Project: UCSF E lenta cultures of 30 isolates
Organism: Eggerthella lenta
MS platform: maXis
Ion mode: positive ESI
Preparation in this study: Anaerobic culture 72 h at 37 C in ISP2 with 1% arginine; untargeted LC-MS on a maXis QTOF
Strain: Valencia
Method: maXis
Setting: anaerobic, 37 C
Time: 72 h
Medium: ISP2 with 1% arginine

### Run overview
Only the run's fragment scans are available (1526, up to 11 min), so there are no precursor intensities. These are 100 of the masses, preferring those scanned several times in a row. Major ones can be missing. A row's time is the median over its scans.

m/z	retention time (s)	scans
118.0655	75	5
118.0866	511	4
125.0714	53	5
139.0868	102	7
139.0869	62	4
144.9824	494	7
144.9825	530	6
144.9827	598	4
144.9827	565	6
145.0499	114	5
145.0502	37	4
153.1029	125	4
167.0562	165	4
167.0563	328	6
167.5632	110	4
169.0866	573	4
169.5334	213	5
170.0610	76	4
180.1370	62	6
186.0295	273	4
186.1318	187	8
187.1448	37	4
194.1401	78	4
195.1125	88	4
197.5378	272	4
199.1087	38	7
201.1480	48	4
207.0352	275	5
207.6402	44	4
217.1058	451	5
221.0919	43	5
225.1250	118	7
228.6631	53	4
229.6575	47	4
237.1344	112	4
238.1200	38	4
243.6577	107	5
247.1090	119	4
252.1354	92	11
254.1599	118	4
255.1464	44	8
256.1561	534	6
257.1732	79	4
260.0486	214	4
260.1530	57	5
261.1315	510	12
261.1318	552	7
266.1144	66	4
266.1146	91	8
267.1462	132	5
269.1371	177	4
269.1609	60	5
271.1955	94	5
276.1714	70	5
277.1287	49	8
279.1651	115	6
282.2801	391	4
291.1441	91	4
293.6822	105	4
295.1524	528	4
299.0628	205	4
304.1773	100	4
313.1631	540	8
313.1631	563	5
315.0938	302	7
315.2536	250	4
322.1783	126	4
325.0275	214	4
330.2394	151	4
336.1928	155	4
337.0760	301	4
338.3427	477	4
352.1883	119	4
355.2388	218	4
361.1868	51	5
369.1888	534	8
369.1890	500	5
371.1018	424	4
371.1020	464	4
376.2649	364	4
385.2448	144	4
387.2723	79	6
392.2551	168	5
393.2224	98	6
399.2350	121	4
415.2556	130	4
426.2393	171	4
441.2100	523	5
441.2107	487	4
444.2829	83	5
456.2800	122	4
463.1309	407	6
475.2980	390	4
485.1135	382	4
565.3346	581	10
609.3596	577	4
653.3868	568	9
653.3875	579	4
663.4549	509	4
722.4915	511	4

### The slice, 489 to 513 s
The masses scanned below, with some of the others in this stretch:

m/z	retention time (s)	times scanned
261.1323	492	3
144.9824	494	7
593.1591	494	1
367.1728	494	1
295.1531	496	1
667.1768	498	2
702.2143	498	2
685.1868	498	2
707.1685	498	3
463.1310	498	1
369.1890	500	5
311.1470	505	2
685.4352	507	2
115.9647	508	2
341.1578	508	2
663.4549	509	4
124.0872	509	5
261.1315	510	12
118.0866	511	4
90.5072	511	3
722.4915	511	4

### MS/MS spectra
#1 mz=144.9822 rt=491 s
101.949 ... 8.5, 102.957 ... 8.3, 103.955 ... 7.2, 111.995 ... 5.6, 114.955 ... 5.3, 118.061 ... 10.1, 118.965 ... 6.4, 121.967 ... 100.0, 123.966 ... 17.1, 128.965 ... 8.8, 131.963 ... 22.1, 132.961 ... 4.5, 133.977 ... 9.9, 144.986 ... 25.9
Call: Reads as inorganic or metal-containing ion.

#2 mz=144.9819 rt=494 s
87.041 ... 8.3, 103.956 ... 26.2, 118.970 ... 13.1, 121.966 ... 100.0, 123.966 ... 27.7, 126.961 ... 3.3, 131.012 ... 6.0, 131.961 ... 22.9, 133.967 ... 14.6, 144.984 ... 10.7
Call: Reads as inorganic or metal-containing ion.

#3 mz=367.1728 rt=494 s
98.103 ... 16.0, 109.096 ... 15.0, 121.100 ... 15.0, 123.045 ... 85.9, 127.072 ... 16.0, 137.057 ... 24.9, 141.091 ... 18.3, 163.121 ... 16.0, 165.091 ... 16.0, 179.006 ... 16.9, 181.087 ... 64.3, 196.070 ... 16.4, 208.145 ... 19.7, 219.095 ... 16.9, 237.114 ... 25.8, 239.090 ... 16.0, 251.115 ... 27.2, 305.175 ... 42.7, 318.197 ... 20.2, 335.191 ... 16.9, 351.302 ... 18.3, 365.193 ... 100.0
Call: Best ion formula, uncertain: C17H28NaO7+. The call may need more than this one scan.

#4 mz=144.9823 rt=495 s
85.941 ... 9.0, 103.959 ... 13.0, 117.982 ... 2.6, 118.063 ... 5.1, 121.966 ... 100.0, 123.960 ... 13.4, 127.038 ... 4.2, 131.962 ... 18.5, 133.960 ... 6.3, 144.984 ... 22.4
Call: Reads as inorganic or metal-containing ion.

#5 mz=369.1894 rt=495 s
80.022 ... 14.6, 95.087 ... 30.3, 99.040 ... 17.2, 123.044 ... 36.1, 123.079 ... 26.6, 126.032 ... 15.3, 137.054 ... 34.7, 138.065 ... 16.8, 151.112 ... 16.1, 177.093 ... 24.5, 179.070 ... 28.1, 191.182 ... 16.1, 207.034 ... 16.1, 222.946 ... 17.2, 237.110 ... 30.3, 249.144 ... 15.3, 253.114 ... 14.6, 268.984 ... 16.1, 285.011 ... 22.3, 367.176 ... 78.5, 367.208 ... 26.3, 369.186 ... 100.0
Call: Fragments with one fitting formula: 151.112 C10H15O+. No confident formula. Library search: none.

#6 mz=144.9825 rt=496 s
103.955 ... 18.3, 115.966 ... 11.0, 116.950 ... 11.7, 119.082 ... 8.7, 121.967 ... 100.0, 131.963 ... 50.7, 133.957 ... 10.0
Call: Reads as inorganic or metal-containing ion.

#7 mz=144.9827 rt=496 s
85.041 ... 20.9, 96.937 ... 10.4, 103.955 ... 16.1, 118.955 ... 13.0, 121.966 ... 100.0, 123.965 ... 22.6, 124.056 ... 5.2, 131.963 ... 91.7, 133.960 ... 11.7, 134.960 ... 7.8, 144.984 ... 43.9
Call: Reads as inorganic or metal-containing ion.

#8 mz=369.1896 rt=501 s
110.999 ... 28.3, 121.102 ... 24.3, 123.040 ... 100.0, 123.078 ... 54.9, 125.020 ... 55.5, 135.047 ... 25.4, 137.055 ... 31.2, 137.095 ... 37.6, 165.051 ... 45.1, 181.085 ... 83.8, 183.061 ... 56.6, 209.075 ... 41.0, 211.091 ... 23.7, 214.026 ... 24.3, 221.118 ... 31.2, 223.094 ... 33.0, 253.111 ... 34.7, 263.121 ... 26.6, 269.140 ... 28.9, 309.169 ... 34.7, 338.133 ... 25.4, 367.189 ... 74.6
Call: Precursor loses C2H4O2 to 309.169. Fragments with one fitting formula: 121.102 C9H13+. No confident formula. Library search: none.

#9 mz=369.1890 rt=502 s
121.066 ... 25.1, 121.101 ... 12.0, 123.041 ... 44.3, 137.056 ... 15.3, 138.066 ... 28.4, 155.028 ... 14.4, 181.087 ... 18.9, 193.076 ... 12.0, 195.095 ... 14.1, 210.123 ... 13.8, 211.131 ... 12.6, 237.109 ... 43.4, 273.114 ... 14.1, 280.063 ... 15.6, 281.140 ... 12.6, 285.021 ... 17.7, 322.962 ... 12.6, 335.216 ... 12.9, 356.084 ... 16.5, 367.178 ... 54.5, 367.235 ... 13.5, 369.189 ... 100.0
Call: Fragments with one fitting formula: 138.066 C6H8N3O+, 121.101 C9H13+. No confident formula. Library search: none.

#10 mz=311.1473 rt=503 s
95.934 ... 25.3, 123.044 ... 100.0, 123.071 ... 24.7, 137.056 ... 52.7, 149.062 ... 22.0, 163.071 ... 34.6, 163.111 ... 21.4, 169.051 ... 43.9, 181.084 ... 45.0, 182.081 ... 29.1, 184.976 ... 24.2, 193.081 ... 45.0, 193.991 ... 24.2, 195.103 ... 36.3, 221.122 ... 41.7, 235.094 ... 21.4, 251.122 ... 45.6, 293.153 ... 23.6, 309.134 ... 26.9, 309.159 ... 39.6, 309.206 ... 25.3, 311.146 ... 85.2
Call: Best ion formula, uncertain: C14H24NaO6+. Much of the strong signal is not assigned to this ion.

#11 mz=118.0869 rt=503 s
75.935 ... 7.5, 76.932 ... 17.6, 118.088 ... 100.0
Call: Best ion formula, uncertain: C5H12NO2+.

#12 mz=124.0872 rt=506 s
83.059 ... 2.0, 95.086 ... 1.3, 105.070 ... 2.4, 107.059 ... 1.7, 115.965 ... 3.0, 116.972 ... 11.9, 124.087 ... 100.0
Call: The ion is C6H10N3+. This scan alone may not settle the call.

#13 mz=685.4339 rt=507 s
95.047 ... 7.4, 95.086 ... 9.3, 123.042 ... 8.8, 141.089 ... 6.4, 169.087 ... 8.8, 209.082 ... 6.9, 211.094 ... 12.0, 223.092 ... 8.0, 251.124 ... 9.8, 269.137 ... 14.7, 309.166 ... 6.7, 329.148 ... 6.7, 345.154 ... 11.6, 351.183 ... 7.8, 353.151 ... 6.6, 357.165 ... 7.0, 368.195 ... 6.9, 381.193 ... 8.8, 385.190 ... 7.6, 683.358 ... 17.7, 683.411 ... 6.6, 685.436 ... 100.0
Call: Best ion formula, uncertain: C42H63NaO4P+. This ion alone may not settle the call.

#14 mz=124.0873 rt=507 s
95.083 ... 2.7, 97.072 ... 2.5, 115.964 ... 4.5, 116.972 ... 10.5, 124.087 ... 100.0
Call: The ion is C6H10N3+. This scan alone may not settle the call.

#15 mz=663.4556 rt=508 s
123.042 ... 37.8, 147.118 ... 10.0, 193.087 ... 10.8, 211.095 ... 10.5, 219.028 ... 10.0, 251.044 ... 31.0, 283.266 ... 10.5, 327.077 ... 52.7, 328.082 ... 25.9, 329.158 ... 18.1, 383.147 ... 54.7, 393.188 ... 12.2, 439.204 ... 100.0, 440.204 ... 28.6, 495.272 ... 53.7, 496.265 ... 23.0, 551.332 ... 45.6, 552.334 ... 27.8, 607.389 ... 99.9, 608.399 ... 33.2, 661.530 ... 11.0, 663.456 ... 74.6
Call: The ion is C42H64O4P+. This scan alone may not settle the call.

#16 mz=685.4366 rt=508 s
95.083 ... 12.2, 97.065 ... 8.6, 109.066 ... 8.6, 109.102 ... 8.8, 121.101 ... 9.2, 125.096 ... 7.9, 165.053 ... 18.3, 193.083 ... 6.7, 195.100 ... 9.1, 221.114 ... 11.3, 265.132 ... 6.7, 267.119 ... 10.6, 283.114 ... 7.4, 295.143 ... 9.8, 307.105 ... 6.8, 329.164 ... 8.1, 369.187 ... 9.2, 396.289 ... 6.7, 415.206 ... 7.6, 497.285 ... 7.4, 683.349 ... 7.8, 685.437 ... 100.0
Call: The ion is C42H63NaO4P+. This ion alone may not settle the call.

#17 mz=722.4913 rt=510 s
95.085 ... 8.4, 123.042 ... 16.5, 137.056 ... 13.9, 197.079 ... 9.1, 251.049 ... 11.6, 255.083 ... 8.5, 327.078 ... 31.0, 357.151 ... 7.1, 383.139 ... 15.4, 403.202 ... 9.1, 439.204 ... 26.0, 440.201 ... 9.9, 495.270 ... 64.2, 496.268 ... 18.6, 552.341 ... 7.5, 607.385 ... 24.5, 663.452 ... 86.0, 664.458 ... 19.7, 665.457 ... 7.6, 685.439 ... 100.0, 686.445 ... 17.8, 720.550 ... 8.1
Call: Fragments with one fitting formula: 95.085 C7H11+. No confident formula. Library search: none.

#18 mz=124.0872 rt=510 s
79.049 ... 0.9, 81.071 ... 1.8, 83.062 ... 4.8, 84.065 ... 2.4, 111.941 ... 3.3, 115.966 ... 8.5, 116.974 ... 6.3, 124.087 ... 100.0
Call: The ion is C6H10N3+. This scan alone may not settle the call.

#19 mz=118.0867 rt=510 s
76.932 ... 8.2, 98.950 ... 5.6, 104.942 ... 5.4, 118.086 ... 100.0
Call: Best ion formula, uncertain: C5H12NO2+.

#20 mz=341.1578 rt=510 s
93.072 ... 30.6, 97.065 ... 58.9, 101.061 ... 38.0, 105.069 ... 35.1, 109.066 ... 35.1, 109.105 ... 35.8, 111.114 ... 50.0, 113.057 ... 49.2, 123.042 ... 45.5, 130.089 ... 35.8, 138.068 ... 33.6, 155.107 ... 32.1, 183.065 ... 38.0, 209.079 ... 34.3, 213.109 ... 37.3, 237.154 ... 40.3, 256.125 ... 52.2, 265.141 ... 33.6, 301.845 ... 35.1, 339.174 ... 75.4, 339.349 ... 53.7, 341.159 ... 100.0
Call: Best ion formula, uncertain: C15H26NaO7+. The call may need more than this one scan.

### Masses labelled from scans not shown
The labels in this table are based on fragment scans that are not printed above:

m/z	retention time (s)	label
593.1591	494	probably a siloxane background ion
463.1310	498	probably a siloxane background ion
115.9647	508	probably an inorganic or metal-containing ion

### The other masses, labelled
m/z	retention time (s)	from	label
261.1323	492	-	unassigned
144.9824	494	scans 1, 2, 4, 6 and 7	probably an inorganic or metal-containing ion
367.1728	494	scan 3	tentatively C17H28NaO7+
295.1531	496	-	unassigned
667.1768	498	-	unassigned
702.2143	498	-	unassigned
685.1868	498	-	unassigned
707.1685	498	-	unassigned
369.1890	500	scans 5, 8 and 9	unassigned
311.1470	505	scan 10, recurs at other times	tentatively C14H24NaO6+ (the spectrum may be mixed) (perhaps background, or a peak's tail)
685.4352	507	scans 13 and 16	tentatively C42H63NaO4P+
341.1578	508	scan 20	tentatively C15H26NaO7+
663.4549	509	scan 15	probably C42H64O4P+
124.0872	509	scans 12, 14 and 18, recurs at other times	probably C6H10N3+ (perhaps background, or a peak's tail)
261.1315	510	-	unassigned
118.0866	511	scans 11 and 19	tentatively C5H12NO2+
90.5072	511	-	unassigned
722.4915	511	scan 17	unassigned